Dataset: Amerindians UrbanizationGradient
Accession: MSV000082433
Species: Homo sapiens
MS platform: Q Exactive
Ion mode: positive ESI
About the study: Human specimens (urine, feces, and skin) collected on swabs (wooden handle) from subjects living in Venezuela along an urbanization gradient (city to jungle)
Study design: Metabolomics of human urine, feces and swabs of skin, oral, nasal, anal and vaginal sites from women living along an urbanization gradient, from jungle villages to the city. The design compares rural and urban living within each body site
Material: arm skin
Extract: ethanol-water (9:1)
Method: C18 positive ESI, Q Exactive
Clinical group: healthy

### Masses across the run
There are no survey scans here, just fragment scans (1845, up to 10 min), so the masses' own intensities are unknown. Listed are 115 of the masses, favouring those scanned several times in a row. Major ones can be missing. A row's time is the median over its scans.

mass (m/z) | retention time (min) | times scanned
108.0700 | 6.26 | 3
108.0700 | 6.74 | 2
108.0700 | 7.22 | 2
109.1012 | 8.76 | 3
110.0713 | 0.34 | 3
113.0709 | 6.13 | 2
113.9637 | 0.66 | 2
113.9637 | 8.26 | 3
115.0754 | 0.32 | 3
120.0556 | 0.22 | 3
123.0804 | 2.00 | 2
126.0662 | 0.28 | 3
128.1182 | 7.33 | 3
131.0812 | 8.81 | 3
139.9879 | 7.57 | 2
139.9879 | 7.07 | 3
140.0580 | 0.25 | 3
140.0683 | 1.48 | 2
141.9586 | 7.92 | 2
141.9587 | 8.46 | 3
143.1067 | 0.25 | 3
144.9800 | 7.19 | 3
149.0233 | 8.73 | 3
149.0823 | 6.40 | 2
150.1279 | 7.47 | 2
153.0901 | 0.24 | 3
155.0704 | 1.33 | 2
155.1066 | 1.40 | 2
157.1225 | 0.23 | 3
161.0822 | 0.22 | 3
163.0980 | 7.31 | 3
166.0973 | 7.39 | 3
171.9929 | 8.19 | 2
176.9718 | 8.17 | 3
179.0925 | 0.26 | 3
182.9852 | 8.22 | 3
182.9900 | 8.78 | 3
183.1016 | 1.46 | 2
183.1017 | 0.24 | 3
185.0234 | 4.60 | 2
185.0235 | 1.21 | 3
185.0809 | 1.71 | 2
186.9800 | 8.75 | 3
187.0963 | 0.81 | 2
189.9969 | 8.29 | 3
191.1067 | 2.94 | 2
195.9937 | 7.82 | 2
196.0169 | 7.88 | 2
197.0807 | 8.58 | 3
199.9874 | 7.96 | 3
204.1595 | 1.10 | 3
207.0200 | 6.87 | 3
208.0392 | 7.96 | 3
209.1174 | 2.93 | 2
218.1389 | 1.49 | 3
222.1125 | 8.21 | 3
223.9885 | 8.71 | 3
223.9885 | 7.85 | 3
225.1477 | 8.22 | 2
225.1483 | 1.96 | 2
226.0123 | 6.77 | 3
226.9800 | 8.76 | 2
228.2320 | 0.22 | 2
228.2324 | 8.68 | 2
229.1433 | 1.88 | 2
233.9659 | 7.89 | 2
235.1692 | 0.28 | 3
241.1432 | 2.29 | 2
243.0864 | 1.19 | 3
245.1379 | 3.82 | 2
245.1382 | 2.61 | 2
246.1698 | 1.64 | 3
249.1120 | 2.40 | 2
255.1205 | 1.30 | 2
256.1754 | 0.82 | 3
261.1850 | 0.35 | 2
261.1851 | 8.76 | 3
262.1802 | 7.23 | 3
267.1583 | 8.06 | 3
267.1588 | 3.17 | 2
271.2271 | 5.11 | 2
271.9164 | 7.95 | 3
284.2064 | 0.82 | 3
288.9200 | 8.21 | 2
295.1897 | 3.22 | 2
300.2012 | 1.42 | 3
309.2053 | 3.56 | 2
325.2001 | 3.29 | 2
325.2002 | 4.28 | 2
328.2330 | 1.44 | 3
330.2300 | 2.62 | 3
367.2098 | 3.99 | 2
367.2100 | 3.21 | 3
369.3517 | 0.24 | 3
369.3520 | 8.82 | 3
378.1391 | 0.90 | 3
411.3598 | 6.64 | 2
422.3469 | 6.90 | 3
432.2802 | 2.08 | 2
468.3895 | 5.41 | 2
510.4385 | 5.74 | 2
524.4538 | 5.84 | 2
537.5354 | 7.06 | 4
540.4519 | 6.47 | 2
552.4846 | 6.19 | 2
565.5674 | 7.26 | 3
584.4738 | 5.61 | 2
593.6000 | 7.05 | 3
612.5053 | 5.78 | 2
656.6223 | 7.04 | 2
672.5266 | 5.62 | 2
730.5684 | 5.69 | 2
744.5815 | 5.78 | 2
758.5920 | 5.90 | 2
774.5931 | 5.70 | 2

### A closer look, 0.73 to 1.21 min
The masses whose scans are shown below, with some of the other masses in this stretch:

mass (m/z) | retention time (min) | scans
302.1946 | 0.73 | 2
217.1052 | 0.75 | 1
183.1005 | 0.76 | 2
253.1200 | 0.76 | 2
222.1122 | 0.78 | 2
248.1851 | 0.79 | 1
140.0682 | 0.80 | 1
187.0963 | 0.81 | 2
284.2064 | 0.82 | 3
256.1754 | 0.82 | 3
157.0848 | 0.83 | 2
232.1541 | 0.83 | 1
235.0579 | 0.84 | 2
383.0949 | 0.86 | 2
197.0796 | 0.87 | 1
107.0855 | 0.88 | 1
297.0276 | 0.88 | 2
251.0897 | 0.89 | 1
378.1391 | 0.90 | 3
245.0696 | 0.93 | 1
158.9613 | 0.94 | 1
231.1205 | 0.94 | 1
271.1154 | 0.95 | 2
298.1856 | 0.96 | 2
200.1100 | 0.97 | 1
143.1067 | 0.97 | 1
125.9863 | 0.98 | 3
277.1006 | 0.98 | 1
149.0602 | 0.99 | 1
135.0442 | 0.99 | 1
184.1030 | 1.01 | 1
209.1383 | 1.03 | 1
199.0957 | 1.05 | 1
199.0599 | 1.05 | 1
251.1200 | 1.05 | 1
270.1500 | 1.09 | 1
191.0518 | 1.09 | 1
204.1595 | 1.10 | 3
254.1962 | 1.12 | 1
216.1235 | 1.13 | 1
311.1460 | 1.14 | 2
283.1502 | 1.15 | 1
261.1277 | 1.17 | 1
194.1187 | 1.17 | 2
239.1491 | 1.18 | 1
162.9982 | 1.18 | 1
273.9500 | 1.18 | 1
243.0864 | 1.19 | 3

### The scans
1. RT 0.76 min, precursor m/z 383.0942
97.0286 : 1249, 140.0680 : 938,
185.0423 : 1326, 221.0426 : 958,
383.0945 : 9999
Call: Ion C15H20NaO10+, likely [M+Na]+ of C15H20O10; structure open.
Candidates for C15H20O10 [M+Na]+, with the chance of each: Glucosyringic acid, COc1cc(C(=O)O)cc(OC)c1OC1OC(CO)C(O)C(O)C1O: 8%; Benzoic acid + 1O, 2MeO, O-Hex, COc1cc(C(=O)OC2OC(CO)C(O)C(O)C2O)cc(OC)c1O: 4%; other: 88%
Fragment ions: 97.0286 C5H5O2+; 185.0423 C6H10NaO5+; 221.0426 C9H10NaO5+; 383.0945 C15H20NaO10+ (precursor)

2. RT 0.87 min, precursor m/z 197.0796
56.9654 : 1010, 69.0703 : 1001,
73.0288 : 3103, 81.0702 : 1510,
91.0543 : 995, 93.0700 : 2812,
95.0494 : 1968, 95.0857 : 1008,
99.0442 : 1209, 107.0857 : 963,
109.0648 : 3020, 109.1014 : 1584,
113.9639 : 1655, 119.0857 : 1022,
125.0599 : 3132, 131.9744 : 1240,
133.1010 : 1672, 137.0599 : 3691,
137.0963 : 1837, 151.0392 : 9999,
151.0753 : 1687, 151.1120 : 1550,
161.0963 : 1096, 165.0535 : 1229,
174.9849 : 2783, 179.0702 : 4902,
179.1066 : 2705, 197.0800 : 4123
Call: Ion C10H13O4+, likely [M+H]+ of C10H12O4; structure open. This scan alone may not settle the call.
Fragment ions: 69.0703 C5H9+; 73.0288 C3H5O2+; 81.0702 C6H9+; 91.0543 C7H7+; 93.0700 C7H9+; 95.0494 C6H7O+; 95.0857 C7H11+; 99.0442 C5H7O2+; 107.0857 C8H11+; 109.0648 C7H9O+; 109.1014 C8H13+; 119.0857 C9H11+; 125.0599 C7H9O2+; 137.0599 C8H9O2+; 151.0392 C8H7O3+; 151.0753 C9H11O2+; 179.0702 C10H11O3+; 197.0800 C10H13O4+ (precursor)

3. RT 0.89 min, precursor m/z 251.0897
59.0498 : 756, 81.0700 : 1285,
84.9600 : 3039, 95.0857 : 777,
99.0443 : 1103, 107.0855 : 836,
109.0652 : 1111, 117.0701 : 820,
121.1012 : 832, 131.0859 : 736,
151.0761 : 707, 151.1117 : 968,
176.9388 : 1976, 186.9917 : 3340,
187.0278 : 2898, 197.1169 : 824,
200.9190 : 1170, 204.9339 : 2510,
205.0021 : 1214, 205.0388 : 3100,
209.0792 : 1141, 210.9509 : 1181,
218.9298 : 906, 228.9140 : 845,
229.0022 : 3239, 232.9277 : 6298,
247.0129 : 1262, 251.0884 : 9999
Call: Ion formula probably C11H16NaO5+. This ion alone may not settle the call. Much of the strong signal is not assigned to this ion.

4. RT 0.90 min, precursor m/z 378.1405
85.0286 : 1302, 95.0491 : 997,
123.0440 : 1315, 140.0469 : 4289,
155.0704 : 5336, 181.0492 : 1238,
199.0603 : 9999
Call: Elutes with scan 1, and the two masses fit one molecule, C15H20O10, as [M+Na]+ there and [M+NH4]+ here. Glucosyringic acid, COc1cc(C(=O)O)cc(OC)c1OC1OC(CO)C(O)C(O)C1O or a close isomer (C15H20O10, [M+NH4]+). Class: Tannins.
Candidates for C15H20O10 [M+NH4]+, with the chance of each: Glucosyringic acid, COc1cc(C(=O)O)cc(OC)c1OC1OC(CO)C(O)C(O)C1O: 40%; Benzoic acid + 1O, 2MeO, O-Hex, COc1cc(C(=O)OC2OC(CO)C(O)C(O)C2O)cc(OC)c1O: 12%; other: 48%
Fragment ions: 85.0286 C4H5O2+; 95.0491 C6H7O+; 123.0440 C7H7O2+; 140.0469 C7H8O3+•; 155.0704 C8H11O3+; 181.0492 C9H9O4+; 199.0603 C9H11O5+

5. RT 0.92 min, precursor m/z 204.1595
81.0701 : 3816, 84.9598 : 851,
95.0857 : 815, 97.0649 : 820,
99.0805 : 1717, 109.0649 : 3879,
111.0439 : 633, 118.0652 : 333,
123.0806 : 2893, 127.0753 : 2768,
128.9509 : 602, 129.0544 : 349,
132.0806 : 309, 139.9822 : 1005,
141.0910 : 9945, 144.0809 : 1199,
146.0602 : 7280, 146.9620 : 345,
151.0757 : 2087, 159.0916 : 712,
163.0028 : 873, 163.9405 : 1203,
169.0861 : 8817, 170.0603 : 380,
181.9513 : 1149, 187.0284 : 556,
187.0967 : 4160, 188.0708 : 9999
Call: Ion C10H22NO3+, likely [M+NH4]+ of C10H18O3; structure open. Much of the strong signal is not assigned to this ion.

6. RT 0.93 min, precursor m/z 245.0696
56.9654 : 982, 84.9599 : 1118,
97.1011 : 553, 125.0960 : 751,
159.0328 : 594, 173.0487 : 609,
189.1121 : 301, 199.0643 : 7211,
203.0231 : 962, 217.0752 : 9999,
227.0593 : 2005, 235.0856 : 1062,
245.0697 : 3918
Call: Likely metal adduct ion.

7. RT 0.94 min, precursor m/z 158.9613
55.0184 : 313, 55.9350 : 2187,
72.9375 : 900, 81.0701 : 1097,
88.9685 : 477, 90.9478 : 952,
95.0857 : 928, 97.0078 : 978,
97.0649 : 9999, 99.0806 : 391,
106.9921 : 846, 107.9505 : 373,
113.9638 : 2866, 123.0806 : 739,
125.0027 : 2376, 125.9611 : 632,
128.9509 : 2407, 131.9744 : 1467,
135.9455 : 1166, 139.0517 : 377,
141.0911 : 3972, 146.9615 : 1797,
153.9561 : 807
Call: Likely salt cluster ion.

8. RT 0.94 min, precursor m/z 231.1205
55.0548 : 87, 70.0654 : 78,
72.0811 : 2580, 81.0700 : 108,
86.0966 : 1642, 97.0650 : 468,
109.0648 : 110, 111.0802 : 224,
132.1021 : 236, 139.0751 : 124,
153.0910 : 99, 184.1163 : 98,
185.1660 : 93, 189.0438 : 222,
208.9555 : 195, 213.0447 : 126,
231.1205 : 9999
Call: Low-mass fragments fit 86.0966 C5H12N+, 72.0811 C4H10N+. Commonly read as 86.0966 (leucine or isoleucine immonium), though other structures fit.

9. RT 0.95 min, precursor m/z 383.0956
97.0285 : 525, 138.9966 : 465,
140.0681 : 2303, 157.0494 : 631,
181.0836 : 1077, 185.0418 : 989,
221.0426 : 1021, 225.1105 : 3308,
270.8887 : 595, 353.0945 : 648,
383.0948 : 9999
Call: Appears at about the same time as scan 4, and together they fit one molecule, C15H20O10, as [M+NH4]+ there and [M+Na]+ here. So this ion is probably C15H20NaO10+.

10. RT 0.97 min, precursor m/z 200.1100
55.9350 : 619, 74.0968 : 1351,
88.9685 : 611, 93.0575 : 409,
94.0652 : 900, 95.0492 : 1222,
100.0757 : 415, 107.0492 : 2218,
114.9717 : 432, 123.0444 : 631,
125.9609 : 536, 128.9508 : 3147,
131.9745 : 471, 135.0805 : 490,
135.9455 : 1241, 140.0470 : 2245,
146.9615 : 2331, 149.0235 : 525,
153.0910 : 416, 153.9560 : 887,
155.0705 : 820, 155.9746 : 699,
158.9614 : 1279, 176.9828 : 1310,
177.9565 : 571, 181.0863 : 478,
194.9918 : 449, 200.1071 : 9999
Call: Low-mass fragments fit 94.0652 C6H8N+, 74.0968 C4H12N+.

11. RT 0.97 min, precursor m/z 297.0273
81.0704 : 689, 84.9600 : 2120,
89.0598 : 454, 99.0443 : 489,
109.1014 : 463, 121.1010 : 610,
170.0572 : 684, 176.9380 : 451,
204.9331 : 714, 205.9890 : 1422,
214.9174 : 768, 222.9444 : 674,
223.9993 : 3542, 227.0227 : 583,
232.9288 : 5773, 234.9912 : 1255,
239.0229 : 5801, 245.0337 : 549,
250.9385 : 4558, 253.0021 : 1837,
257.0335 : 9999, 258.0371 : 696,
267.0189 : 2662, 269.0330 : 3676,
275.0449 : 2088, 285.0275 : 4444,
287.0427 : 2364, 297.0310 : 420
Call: Likely metal adduct ion.

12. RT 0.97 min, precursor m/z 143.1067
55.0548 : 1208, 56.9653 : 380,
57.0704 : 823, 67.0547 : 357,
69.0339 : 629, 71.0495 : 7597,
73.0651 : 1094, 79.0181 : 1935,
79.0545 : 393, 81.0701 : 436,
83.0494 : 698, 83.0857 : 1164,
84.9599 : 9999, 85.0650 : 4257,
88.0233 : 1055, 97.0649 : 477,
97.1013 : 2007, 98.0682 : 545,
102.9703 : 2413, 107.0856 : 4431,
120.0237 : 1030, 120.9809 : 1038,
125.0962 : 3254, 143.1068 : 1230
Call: Ion C8H15O2+, likely [M+H]+ of C8H14O2; structure open.
Fragment ions: 55.0548 C4H7+; 57.0704 C4H9+; 69.0339 C4H5O+; 71.0495 C4H7O+; 73.0651 C4H9O+; 81.0701 C6H9+; 83.0494 C5H7O+; 83.0857 C6H11+; 85.0650 C5H9O+; 97.0649 C6H9O+; 97.1013 C7H13+; 107.0856 C8H11+; 125.0962 C8H13O+; 143.1068 C8H15O2+ (precursor)

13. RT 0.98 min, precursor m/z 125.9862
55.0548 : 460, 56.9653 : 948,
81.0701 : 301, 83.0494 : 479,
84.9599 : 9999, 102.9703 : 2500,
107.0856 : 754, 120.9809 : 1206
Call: Probably not a sample metabolite as such: calcium adduct ion, CaC3H4NO2+.

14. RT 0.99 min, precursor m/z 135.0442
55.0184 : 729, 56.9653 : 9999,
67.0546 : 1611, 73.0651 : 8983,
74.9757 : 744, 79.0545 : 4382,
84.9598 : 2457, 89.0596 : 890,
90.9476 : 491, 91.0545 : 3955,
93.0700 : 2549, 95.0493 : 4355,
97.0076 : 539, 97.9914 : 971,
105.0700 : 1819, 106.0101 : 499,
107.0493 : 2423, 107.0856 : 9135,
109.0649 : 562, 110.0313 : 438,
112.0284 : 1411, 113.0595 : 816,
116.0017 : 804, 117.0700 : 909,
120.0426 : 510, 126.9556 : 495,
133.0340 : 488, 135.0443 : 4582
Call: Ion formula probably C8H7O2+. Much of the strong signal is not assigned to this ion.

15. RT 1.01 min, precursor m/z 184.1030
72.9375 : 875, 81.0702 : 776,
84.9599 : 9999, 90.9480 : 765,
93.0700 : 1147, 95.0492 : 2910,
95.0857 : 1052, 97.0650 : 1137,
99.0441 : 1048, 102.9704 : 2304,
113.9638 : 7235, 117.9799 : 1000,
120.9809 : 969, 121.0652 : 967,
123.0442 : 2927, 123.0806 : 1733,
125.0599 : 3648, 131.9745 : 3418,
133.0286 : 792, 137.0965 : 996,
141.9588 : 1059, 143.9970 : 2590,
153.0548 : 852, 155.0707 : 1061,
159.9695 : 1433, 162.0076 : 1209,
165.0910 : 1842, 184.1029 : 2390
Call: Unknown.

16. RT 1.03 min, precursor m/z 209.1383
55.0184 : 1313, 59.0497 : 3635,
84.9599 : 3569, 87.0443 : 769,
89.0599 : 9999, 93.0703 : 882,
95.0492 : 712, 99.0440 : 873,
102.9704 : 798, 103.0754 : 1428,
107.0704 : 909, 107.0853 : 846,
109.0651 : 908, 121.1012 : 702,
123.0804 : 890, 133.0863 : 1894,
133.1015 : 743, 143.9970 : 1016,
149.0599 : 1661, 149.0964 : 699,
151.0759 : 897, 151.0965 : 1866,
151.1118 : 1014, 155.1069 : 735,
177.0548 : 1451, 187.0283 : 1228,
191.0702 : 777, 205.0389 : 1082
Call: [M+H]+ of C9H20O5; a weak lead is COCCOCCOCCOCCO or something close to it.
Candidates for C9H20O5 [M+H]+, with the chance of each: COCCOCCOCCOCCO: 42%; other: 58%
Fragment ions: 55.0184 C3H3O+; 59.0497 C3H7O+; 87.0443 C4H7O2+; 89.0599 C4H9O2+; 93.0703 C7H9+; 95.0492 C6H7O+; 99.0440 C5H7O2+; 103.0754 C5H11O2+; 107.0704 C4H11O3+; 107.0853 C8H11+; 109.0651 C7H9O+; 123.0804 C8H11O+; 133.0863 C6H13O3+; 151.0965 C6H15O4+; 155.1069 C9H15O2+

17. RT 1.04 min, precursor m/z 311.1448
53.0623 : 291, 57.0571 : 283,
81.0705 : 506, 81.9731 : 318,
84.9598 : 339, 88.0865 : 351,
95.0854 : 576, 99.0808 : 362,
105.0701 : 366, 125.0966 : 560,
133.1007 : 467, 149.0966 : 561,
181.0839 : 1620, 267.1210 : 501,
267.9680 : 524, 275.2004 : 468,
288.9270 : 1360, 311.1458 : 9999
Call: Ion formula probably C14H24NaO6+. This scan alone may not settle the call.
Fragment ions: 81.0705 C6H9+; 95.0854 C7H11+; 99.0808 C6H11O+; 105.0701 C8H9+; 125.0966 C8H13O+; 133.1007 C10H13+; 149.0966 C10H13O+; 181.0839 C8H14NaO3+; 267.1210 C12H20NaO5+; 311.1458 C14H24NaO6+ (precursor)

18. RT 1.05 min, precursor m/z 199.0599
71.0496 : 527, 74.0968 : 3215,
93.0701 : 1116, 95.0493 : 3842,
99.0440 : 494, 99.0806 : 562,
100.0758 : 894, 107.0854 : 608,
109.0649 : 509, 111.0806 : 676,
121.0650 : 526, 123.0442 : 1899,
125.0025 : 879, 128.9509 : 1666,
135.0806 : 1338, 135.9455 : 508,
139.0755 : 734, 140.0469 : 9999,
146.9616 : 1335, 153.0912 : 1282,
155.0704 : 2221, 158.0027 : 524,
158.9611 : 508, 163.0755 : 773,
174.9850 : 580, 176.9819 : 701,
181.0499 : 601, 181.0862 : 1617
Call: [M+H]+ of C9H10O5; a weak lead is Syringic acid, COc1cc(C(=O)O)cc(OC)c1O or something close to it. Class: Benzene and substituted derivatives.
Candidates for C9H10O5 [M+H]+, with the chance of each: Syringic acid, COc1cc(C(=O)O)cc(OC)c1O: 22%; 3-Hydroxy-4,5-dimethoxybenzoic acid, COc1cc(C(=O)O)cc(O)c1OC: 11%; other: 67%
Fragment ions: 71.0496 C4H7O+; 93.0701 C7H9+; 95.0493 C6H7O+; 99.0440 C5H7O2+; 99.0806 C6H11O+; 109.0649 C7H9O+; 111.0806 C7H11O+; 121.0650 C8H9O+; 123.0442 C7H7O2+; 140.0469 C7H8O3+•; 155.0704 C8H11O3+; 181.0499 C9H9O4+

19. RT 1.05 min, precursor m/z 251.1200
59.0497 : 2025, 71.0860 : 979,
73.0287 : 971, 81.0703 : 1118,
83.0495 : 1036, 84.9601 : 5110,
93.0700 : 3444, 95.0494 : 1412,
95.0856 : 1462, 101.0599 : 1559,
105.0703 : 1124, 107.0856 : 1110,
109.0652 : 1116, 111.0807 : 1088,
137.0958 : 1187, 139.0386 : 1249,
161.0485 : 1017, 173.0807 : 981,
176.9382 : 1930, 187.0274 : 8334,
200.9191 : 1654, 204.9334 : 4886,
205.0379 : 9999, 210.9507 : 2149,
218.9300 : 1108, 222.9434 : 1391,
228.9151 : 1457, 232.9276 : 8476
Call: Low-mass fragments fit 111.0807 C7H11O+, 109.0652 C7H9O+, 107.0856 C8H11+, 105.0703 C8H9+, 95.0856 C7H11+, 95.0494 C6H7O+, 93.0700 C7H9+, 83.0495 C5H7O+, 81.0703 C6H9+, 71.0860 C5H11+, 59.0497 C3H7O+.

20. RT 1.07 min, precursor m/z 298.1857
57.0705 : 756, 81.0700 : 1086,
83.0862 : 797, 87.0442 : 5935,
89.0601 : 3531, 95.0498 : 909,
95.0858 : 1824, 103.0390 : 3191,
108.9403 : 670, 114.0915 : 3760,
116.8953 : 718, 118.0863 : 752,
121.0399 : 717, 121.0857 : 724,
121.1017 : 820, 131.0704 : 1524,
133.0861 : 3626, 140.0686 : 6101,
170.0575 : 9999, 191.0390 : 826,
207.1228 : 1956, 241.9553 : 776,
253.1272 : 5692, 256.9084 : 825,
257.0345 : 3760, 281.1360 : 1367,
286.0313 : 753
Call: Ion formula probably C12H28NO7+. This scan alone may not settle the call.
Fragment ions: 57.0705 C4H9+; 81.0700 C6H9+; 83.0862 C6H11+; 87.0442 C4H7O2+; 89.0601 C4H9O2+; 95.0498 C6H7O+; 95.0858 C7H11+; 103.0390 C4H7O3+; 121.0857 C5H13O3+; 121.1017 C9H13+; 131.0704 C6H11O3+; 133.0861 C6H13O3+; 207.1228 C9H19O5+; 253.1272 C10H21O7+

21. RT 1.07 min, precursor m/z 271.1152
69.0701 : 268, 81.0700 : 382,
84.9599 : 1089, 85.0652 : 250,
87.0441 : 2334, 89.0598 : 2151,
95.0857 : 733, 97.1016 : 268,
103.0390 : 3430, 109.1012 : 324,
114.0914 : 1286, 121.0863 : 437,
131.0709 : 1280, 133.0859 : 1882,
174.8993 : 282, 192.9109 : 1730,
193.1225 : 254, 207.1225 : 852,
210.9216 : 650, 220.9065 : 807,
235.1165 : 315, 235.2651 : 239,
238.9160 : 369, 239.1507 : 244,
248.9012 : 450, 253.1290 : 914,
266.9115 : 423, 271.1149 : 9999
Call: Ion C11H20NaO6+, likely [M+Na]+ of C11H20O6; structure open.
Fragment ions: 69.0701 C5H9+; 81.0700 C6H9+; 85.0652 C5H9O+; 87.0441 C4H7O2+; 89.0598 C4H9O2+; 95.0857 C7H11+; 97.1016 C7H13+; 103.0390 C4H7O3+; 109.1012 C8H13+; 121.0863 C5H13O3+; 131.0709 C6H11O3+; 133.0859 C6H13O3+; 207.1225 C9H19O5+; 271.1149 C11H20NaO6+ (precursor)

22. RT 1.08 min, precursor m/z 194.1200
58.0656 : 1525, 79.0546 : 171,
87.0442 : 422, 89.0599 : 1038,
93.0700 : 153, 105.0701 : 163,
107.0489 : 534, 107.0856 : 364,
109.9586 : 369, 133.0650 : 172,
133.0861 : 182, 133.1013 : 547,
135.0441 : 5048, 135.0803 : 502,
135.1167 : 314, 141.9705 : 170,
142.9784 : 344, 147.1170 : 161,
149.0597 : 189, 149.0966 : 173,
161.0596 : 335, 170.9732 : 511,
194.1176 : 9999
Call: Ion C11H16NO2+, likely [M+H]+ of C11H15NO2; structure open.
Candidates for C11H15NO2 [M+H]+, with the chance of each: Butyl 4-aminobenzoate, CCCCOC(=O)c1ccc(N)cc1: 20%; pentyl pyridine-4-carboxylate, CCCCCOC(=O)c1ccncc1: 4%; other: 76%
Fragment ions: 58.0656 C3H8N+; 87.0442 C4H7O2+; 107.0489 C7H7O+; 107.0856 C8H11+; 133.1013 C10H13+; 135.0441 C8H7O2+; 135.0803 C9H11O+; 135.1167 C10H15+; 194.1176 C11H16NO2+ (precursor)

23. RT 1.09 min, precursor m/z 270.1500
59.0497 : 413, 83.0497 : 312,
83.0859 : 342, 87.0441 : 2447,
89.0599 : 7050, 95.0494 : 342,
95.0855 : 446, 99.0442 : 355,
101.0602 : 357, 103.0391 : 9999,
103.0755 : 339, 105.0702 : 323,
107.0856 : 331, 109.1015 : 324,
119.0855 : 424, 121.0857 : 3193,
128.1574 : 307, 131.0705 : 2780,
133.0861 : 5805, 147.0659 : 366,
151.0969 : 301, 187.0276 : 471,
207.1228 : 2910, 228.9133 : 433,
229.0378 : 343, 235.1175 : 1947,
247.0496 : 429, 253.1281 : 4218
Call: Ion formula probably C17H20NO2+. The call may need more than this one scan. Much of the strong signal is not assigned to this ion.

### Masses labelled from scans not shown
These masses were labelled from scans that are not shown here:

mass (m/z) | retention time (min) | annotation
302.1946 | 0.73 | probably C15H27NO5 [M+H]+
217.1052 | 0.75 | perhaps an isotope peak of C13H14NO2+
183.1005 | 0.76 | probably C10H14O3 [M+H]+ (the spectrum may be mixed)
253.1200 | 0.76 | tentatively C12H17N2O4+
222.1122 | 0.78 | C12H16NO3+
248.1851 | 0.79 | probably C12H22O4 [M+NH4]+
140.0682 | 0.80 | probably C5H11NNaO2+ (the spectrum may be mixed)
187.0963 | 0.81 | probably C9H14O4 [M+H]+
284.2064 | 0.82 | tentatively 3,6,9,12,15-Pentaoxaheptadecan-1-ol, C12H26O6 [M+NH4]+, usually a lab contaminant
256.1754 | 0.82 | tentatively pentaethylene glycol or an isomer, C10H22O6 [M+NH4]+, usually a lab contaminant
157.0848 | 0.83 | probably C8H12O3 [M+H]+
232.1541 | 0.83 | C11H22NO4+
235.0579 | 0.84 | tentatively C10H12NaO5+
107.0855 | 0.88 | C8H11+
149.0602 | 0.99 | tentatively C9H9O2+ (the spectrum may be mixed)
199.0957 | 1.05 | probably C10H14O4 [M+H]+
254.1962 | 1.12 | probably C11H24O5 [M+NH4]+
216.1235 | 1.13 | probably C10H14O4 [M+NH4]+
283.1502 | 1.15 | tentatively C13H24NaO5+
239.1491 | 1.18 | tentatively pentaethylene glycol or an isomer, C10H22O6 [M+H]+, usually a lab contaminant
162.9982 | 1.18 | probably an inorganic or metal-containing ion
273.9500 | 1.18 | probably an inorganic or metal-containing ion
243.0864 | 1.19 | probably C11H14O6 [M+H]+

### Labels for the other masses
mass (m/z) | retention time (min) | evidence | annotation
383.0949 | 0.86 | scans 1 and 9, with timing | probably [M+Na]+ of the molecule that gives 378.1391 (Glucosyringic acid or an isomer)
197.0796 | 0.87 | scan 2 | probably C10H12O4 [M+H]+
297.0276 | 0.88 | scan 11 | probably a metal adduct ion
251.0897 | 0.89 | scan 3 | tentatively C11H16NaO5+ (the spectrum may be mixed)
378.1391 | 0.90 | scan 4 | Glucosyringic acid or an isomer, C15H20O10 [M+NH4]+
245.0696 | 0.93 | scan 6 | probably a metal adduct ion
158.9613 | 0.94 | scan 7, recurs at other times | probably a salt cluster ion (perhaps background, or a peak's tail)
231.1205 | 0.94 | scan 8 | unlabelled
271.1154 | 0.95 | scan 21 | probably C11H20O6 [M+Na]+
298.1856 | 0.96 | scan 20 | tentatively C12H28NO7+
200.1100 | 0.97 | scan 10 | unlabelled
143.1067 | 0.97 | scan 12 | probably C8H14O2 [M+H]+
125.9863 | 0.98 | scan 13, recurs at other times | probably a calcium adduct ion (perhaps background, or a peak's tail)
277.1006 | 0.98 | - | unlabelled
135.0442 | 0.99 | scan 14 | tentatively C8H7O2+ (the spectrum may be mixed)
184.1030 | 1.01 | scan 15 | unlabelled
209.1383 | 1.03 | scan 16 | tentatively COCCOCCOCCOCCO or an isomer, C9H20O5 [M+H]+, usually a lab contaminant
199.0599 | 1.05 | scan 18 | tentatively Syringic acid or an isomer, C9H10O5 [M+H]+
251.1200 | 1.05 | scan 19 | unlabelled
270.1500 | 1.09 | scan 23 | tentatively C17H20NO2+ (the spectrum may be mixed)
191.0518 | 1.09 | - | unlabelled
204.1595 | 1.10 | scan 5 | probably C10H18O3 [M+NH4]+ (the spectrum may be mixed)
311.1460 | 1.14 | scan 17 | tentatively C14H24NaO6+
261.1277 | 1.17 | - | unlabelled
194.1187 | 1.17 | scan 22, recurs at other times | probably C11H15NO2 [M+H]+ (perhaps background, or a peak's tail)

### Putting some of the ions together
- At 0.90 min, 2 masses probably come from one molecule, Glucosyringic acid or an isomer (C15H20O10): 378.1391 [M+NH4]+ and 383.0949 [M+Na]+.